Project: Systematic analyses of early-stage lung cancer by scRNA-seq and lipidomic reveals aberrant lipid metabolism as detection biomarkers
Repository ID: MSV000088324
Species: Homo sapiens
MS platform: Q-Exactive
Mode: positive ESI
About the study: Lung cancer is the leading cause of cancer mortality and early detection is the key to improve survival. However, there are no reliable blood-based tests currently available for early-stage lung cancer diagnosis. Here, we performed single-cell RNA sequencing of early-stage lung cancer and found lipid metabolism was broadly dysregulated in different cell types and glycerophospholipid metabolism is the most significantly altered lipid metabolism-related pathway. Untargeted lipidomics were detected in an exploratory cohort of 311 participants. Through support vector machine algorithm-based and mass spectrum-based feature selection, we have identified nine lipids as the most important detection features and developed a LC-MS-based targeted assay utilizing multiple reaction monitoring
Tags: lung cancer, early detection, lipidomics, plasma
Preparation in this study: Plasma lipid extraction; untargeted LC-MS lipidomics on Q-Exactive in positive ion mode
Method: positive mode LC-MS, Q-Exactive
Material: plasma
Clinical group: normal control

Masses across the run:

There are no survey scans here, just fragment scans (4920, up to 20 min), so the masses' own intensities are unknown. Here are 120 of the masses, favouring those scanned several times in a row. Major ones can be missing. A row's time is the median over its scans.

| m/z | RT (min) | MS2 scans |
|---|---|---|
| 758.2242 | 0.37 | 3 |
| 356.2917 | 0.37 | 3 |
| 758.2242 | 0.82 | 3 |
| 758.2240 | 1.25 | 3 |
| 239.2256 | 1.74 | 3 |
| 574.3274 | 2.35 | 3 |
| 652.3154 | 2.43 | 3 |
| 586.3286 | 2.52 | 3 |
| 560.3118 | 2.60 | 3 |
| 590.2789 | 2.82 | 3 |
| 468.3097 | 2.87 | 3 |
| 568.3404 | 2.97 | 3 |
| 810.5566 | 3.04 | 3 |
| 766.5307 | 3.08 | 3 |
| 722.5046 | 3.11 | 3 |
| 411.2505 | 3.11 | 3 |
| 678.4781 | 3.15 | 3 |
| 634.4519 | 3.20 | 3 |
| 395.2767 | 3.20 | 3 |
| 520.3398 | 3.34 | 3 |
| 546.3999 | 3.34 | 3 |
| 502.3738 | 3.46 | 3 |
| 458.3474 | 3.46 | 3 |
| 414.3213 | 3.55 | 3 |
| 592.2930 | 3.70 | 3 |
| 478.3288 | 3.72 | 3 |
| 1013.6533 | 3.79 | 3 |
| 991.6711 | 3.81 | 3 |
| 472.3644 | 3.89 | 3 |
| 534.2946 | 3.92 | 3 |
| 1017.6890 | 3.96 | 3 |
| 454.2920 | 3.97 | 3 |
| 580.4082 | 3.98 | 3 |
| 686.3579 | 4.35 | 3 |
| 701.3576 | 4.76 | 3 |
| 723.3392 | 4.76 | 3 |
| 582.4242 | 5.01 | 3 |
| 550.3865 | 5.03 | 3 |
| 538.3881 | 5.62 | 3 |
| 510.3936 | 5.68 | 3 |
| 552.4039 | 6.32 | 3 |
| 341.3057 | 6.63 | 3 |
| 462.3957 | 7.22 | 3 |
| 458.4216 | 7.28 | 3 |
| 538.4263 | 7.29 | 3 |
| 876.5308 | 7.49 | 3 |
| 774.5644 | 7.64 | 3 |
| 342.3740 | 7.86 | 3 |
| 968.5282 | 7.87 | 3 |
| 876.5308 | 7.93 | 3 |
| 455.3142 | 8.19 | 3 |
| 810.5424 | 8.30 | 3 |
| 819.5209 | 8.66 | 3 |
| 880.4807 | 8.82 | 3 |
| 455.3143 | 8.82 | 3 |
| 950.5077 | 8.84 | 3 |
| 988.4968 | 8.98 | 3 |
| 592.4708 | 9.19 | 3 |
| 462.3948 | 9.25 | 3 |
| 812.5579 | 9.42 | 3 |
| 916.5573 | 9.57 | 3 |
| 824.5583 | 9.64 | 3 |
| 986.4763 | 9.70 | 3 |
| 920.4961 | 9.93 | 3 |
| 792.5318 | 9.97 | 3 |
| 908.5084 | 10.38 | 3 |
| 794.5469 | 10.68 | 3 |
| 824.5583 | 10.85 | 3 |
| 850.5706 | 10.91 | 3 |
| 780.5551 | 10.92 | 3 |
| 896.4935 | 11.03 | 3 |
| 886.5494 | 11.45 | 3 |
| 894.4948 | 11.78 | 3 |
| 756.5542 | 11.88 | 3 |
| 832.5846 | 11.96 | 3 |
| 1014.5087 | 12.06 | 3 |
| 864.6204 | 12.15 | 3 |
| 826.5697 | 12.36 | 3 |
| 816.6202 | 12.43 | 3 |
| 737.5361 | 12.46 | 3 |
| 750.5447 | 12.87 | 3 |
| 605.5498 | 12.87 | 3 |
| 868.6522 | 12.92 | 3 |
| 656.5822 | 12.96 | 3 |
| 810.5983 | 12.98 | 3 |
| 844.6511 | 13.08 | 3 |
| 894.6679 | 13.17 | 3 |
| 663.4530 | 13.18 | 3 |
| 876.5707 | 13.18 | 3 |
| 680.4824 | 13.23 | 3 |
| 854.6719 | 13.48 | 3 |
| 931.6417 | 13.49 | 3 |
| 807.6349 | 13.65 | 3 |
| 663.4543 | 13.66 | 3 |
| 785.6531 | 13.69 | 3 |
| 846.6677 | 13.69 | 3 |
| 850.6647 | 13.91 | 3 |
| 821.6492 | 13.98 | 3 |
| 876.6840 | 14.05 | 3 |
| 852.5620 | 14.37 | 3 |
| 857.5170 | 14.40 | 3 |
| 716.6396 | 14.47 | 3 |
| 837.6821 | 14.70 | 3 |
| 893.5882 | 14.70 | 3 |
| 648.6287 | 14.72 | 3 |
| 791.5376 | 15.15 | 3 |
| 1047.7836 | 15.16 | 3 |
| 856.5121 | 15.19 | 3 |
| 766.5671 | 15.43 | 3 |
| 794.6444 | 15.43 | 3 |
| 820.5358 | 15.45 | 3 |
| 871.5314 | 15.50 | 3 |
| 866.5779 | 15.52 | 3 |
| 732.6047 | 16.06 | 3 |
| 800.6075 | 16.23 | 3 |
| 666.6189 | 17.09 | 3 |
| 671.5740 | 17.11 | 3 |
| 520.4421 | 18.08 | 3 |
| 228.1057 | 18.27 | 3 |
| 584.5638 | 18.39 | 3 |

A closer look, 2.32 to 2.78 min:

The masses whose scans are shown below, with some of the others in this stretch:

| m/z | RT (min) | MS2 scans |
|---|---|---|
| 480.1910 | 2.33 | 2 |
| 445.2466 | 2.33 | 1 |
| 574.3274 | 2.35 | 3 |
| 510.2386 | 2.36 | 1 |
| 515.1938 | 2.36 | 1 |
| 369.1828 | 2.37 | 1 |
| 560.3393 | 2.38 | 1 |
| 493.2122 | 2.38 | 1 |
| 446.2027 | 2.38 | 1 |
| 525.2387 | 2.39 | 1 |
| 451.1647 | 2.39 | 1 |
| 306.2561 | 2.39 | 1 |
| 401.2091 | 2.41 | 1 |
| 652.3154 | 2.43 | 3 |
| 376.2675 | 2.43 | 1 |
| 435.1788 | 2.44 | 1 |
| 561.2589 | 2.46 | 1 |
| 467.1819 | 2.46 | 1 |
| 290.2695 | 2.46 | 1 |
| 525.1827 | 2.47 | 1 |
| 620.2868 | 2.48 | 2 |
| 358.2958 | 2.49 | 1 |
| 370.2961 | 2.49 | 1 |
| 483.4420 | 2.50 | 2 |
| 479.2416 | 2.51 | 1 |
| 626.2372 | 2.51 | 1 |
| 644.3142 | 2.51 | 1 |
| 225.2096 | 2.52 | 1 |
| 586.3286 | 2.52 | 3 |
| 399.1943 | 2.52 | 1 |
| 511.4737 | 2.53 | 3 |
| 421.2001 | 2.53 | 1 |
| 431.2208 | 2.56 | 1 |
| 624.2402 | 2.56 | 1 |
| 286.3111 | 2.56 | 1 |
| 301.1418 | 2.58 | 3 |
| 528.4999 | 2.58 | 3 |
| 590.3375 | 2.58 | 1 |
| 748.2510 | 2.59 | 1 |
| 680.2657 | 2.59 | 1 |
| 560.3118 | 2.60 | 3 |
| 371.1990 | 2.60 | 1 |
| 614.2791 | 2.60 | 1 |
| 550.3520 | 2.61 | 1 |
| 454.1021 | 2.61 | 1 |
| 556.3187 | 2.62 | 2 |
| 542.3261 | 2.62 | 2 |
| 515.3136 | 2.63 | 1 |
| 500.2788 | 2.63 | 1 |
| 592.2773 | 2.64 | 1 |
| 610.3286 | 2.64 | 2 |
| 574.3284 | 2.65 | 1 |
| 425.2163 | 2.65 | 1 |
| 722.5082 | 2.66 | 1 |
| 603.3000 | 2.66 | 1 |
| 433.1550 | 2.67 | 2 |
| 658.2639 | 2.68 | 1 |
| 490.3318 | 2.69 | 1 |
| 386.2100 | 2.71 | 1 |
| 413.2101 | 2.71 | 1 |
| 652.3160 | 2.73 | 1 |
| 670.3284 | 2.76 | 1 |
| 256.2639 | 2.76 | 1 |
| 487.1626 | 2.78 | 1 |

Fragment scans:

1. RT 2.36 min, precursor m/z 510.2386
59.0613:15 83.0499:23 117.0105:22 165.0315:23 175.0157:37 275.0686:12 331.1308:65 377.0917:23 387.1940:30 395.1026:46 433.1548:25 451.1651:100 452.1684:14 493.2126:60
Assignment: Likely formula C22H38O8P2 ([M+NH4]+, ion C22H42NO8P2+).
Peak formulas, by exact mass:
  83.0499 C5H7O+
  165.0315 C5H10O4P+
  175.0157 C6H8O4P+
  395.1026 C15H25O8P2+
  433.1548 C19H31O7P2+
  451.1651 C19H33O8P2+ loss of C3H9N
  493.2126 C22H39O8P2+ loss of NH3

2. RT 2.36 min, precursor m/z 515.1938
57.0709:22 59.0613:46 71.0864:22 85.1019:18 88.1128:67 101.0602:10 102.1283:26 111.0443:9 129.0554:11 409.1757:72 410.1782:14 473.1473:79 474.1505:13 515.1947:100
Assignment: Appears at about the same time as scan 1, and the two masses fit one molecule, C22H38O8P2, as [M+NH4]+ there and [M+Na]+ here. That would make the ion C22H38NaO8P2+.

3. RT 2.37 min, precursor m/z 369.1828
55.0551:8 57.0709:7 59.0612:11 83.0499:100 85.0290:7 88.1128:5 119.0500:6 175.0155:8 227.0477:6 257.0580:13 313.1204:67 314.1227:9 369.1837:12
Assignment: Best ion formula, uncertain: C21H25N2O4+. This scan alone may not settle the call.
Peak formulas, by exact mass:
  55.0551 C4H7+
  57.0709 C4H9+
  59.0612 C2H7N2+
  83.0499 C5H7O+
  85.0290 C4H5O2+
  88.1128 C5H14N+
  119.0500 C8H7O+
  227.0477 C12H7N2O3+
  257.0580 C13H9N2O4+
  313.1204 C17H17N2O4+ loss of C4H8
  369.1837 C21H25N2O4+ precursor

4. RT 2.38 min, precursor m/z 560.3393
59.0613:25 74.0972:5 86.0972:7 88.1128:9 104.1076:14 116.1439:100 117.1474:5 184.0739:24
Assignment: Best ion formula, uncertain: C28H51NO8P+. Another ion of the same compound would help confirm this.
Peak formulas, by exact mass:
  74.0972 C4H12N+
  86.0972 C5H12N+
  88.1128 C5H14N+
  104.1076 C5H14NO+
  116.1439 C7H18N+

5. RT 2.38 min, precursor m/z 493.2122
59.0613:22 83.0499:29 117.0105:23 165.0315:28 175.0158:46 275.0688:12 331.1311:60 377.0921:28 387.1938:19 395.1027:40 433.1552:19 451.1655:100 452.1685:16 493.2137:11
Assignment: Comes out with scan 1, and together they fit one molecule, C22H38O8P2, as [M+NH4]+ there and [M+H]+ here. The ion is then C22H39O8P2+.
Peak formulas, by exact mass:
  83.0499 C5H7O+
  165.0315 C5H10O4P+
  175.0158 C6H8O4P+
  377.0921 C15H23O7P2+
  395.1027 C15H25O8P2+ loss of C7H14
  433.1552 C19H31O7P2+ loss of C3H8O
  451.1655 C19H33O8P2+ loss of C3H6
  493.2137 C22H39O8P2+ precursor

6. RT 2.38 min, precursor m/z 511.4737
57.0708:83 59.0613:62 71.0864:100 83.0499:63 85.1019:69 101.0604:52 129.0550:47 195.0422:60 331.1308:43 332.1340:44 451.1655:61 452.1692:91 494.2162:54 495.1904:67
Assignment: Best ion formula, uncertain: C32H63O4+. Much of the strong signal is not assigned to this ion.

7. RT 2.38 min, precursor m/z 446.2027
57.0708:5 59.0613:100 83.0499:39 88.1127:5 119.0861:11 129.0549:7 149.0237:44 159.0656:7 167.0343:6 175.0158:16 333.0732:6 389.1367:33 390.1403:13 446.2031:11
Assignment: Low-mass fragments fit 59.0613 C2H7N2+, 57.0708 C4H9+.

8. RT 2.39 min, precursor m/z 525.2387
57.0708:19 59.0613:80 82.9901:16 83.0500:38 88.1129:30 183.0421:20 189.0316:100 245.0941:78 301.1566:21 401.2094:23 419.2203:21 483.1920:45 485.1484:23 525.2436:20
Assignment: Neutral losses: C3H6 to 483.1920. Low-mass fragments fit 88.1129 C5H14N+, 59.0613 C2H7N2+, 57.0708 C4H9+.

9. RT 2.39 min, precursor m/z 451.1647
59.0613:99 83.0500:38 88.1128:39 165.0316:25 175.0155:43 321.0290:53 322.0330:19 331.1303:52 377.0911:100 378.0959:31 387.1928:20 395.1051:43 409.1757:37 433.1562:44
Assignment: Neutral losses: H2O to 433.1562, C4H8 to 395.1051. Low-mass fragments fit 88.1128 C5H14N+, 59.0613 C2H7N2+.

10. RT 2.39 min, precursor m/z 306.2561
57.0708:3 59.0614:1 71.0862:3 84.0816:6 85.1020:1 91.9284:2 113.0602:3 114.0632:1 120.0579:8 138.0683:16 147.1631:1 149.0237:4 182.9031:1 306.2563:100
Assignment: [M]+ of C17H37ClNO; probably (3-chloro-2-hydroxypropyl)-dodecyl-dimethylazanium, CCCCCCCCCCCC[N+](C)(C)CC(O)CCl or a near isomer.
Peak formulas, by exact mass:
  57.0708 C4H9+
  71.0862 C5H11+
  84.0816 C5H10N+
  85.1020 C6H13+
  120.0579 C5H11ClN+
  138.0683 C5H13ClNO+
  306.2563 C17H37ClNO+ precursor

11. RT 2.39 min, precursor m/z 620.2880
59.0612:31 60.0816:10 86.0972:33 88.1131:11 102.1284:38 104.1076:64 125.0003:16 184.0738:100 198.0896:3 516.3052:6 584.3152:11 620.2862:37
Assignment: Neutral losses: HCl to 584.3152. Low-mass fragments fit 104.1076 C5H14NO+, 102.1284 C6H16N+, 88.1131 C5H14N+, 86.0972 C5H12N+, 60.0816 C3H10N+, 59.0612 C2H7N2+.

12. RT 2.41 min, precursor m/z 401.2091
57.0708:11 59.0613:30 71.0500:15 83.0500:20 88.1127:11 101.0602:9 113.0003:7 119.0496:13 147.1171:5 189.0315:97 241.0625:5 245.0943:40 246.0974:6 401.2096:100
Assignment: Best ion formula, uncertain: C20H34O6P+.
Peak formulas, by exact mass:
  57.0708 C4H9+
  71.0500 C4H7O+
  83.0500 C5H7O+
  101.0602 C5H9O2+
  113.0003 CH6O4P+
  119.0496 C8H7O+
  147.1171 C11H15+
  189.0315 C7H10O4P+
  241.0625 C11H14O4P+
  245.0943 C11H18O4P+
  401.2096 C20H34O6P+ precursor

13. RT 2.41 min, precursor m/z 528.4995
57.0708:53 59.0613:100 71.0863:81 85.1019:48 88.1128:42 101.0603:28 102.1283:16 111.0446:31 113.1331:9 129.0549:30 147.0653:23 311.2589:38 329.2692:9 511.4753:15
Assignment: Ion formula C32H66NO4+; adduct and structure open. Likely class: Fatty Acyls.
Peak formulas, by exact mass:
  57.0708 C4H9+
  71.0863 C5H11+
  85.1019 C6H13+
  101.0603 C5H9O2+
  111.0446 C6H7O2+
  113.1331 C8H17+
  129.0549 C6H9O3+
  147.0653 C6H11O4+
  329.2692 C19H37O4+
  511.4753 C32H63O4+ loss of NH3

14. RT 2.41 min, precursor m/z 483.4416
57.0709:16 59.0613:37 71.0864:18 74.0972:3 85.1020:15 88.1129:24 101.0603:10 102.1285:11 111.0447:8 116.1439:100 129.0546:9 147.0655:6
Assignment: Best ion formula, uncertain: C30H59O4+. This scan alone may not settle the call. Much of the strong signal is not assigned to this ion.

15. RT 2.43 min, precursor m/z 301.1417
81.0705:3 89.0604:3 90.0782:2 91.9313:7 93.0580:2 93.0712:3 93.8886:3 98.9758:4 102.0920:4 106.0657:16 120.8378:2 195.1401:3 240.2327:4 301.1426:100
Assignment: Low-mass fragments fit 93.0712 C7H9+, 89.0604 C4H9O2+, 81.0705 C6H9+.

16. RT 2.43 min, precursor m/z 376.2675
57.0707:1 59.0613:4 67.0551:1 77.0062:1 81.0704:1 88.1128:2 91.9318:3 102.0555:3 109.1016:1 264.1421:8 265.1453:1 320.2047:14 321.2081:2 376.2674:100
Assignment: Ion formula C17H39NNaO6+; adduct and structure open. Another ion of the same compound would help confirm this.

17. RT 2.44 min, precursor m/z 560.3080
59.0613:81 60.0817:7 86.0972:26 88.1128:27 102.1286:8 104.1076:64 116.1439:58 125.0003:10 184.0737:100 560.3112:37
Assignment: Tentatively the lipid LPC 18:1 (C26H52NO7P, [M+K]+).
Peak formulas, by exact mass:
  60.0817 C3H10N+
  86.0972 C5H12N+
  88.1128 C5H14N+
  102.1286 C6H16N+
  104.1076 C5H14NO+
  116.1439 C7H18N+
  560.3112 C26H52KNO7P+ precursor

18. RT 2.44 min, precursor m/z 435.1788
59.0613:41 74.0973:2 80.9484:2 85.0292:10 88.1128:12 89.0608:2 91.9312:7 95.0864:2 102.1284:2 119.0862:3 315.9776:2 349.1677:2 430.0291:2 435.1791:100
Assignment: Best ion formula, uncertain: C24H28NaO6+. Another ion of the same compound would help confirm this.

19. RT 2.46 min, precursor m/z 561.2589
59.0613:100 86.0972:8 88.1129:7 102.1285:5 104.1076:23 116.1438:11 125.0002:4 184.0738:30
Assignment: Low-mass fragments fit 116.1438 C7H18N+, 104.1076 C5H14NO+, 102.1285 C6H16N+, 88.1129 C5H14N+, 86.0972 C5H12N+, 59.0613 C2H7N2+.

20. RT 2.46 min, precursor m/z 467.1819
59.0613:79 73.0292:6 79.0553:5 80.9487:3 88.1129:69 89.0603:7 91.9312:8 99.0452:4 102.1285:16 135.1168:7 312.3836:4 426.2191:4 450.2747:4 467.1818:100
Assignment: Best ion formula, uncertain: C25H32KO6+. Another ion of the same compound would help confirm this. Much of the strong signal is not assigned to this ion.

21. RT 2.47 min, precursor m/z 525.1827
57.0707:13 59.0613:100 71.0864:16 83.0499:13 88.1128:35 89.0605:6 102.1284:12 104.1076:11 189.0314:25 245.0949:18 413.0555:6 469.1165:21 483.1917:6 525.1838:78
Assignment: Low-mass fragments fit 104.1076 C5H14NO+, 102.1284 C6H16N+, 89.0605 C4H9O2+, 88.1128 C5H14N+, 71.0864 C5H11+, 59.0613 C2H7N2+, 57.0707 C4H9+. Candidate ion formulas, none certain: C32H26N2NaO4+ 0.25; C26H29N4O6S+ 0.09.

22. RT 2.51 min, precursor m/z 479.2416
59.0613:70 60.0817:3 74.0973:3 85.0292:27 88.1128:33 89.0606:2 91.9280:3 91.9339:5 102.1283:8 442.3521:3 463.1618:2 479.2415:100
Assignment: Best ion formula, uncertain: C24H40KO7+. Another ion of the same compound would help confirm this.

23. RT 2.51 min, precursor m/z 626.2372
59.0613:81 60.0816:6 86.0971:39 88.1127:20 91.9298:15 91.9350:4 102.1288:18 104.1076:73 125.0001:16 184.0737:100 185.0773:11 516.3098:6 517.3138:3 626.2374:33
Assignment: Low-mass fragments fit 104.1076 C5H14NO+, 102.1288 C6H16N+, 88.1127 C5H14N+, 86.0971 C5H12N+, 60.0816 C3H10N+, 59.0613 C2H7N2+.

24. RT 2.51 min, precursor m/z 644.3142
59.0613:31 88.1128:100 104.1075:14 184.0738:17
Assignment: Low-mass fragments fit 104.1075 C5H14NO+, 88.1128 C5H14N+, 59.0613 C2H7N2+.

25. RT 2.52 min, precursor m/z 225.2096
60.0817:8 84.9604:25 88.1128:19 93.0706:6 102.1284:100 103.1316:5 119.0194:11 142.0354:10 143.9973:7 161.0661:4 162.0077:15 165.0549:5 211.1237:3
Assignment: Low-mass fragments fit 102.1284 C6H16N+, 88.1128 C5H14N+, 60.0817 C3H10N+.

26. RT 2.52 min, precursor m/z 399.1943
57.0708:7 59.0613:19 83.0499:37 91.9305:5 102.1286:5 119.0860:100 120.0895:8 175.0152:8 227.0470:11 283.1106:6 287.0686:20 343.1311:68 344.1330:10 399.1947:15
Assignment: Neutral losses: C4H8 to 343.1311. Low-mass fragments fit 59.0613 C2H7N2+, 57.0708 C4H9+.

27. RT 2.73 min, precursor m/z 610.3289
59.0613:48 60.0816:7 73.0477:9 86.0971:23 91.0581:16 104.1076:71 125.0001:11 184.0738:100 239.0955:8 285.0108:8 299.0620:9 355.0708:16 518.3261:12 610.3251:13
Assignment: Low-mass fragments fit 104.1076 C5H14NO+, 86.0971 C5H12N+, 60.0816 C3H10N+, 59.0613 C2H7N2+.

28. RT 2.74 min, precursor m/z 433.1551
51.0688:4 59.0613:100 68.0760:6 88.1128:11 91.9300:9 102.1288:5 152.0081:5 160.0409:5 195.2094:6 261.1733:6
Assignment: Low-mass fragments fit 102.1288 C6H16N+, 88.1128 C5H14N+, 59.0613 C2H7N2+.

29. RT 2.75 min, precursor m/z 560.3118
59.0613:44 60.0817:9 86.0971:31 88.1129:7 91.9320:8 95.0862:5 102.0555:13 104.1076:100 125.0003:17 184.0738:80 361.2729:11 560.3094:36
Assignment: Low-mass fragments fit 104.1076 C5H14NO+, 102.0555 C4H8NO2+, 88.1129 C5H14N+, 86.0971 C5H12N+, 60.0817 C3H10N+, 59.0613 C2H7N2+.

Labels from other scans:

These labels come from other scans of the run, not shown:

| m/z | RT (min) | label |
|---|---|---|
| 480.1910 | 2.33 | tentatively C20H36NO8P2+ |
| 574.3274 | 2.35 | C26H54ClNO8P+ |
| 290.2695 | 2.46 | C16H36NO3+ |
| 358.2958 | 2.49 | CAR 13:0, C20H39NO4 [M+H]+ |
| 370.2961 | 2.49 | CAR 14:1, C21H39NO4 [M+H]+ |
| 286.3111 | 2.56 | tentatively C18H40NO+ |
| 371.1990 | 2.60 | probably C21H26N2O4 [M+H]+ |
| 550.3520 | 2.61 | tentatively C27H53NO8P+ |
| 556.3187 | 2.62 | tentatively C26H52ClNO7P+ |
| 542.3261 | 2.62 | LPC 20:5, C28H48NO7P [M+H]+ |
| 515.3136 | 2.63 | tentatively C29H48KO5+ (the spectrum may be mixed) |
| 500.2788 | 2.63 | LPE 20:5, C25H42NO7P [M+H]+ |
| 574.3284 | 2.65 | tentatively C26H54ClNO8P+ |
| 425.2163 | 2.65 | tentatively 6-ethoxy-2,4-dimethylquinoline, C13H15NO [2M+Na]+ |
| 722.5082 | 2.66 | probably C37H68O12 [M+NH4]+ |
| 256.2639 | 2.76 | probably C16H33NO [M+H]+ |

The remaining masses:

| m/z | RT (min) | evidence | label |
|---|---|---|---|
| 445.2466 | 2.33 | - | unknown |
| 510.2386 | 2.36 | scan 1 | probably C22H38O8P2 [M+NH4]+ |
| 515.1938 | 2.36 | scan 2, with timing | probably [M+Na]+ of the molecule that gives 510.2386 (C22H38O8P2) |
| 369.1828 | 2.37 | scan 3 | tentatively C21H25N2O4+ |
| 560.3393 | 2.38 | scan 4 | tentatively C28H51NO8P+ |
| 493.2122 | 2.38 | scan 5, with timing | probably [M+H]+ of the molecule that gives 510.2386 (C22H38O8P2) |
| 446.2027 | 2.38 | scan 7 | unknown |
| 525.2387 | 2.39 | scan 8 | unknown |
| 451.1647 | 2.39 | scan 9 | unknown |
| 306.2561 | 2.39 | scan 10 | likely (3-chloro-2-hydroxypropyl)-dodecyl-dimethylazanium or an isomer, C17H37ClNO [M]+, usually a lab contaminant |
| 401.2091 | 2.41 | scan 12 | tentatively C20H34O6P+ |
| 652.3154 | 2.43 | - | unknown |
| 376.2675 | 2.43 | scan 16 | probably C17H39NNaO6+ |
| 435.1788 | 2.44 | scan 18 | tentatively C24H28NaO6+ |
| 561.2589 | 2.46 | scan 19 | unknown |
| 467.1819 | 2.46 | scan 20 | tentatively C25H32KO6+ (the spectrum may be mixed) |
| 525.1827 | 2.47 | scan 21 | unknown |
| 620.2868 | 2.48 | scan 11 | unknown |
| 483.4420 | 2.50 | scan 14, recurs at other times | tentatively C30H59O4+ (the spectrum may be mixed) (perhaps background, or a peak's tail) |
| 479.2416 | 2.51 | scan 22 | tentatively C24H40KO7+ |
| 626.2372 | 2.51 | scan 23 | unknown |
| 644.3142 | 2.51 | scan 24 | unknown |
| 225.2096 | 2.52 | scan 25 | unknown |
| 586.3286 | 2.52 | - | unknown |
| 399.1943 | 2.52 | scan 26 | unknown |
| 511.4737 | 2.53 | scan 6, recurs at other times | tentatively C32H63O4+ (the spectrum may be mixed) (perhaps background, or a peak's tail) |
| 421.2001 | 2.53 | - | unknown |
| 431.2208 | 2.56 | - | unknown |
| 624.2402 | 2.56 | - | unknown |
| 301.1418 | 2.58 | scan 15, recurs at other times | unknown (perhaps background, or a peak's tail) |
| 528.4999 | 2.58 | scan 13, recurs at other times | C32H66NO4+ (perhaps background, or a peak's tail) |
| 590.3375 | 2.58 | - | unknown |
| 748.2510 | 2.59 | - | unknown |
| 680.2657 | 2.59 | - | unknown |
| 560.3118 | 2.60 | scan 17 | tentatively LPC 18:1, C26H52NO7P [M+K]+ |
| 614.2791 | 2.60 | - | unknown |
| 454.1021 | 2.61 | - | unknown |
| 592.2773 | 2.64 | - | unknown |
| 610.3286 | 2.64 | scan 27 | unknown |
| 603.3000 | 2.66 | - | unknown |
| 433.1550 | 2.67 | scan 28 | unknown |
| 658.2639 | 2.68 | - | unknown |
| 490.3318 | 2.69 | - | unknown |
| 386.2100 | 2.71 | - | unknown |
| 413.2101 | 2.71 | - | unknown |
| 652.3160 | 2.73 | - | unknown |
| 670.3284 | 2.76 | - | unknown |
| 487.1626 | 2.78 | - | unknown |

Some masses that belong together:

- At 2.36 min, 3 masses probably come from one molecule, C22H38O8P2: 510.2386 [M+NH4]+, 493.2122 [M+H]+ and 515.1938 [M+Na]+.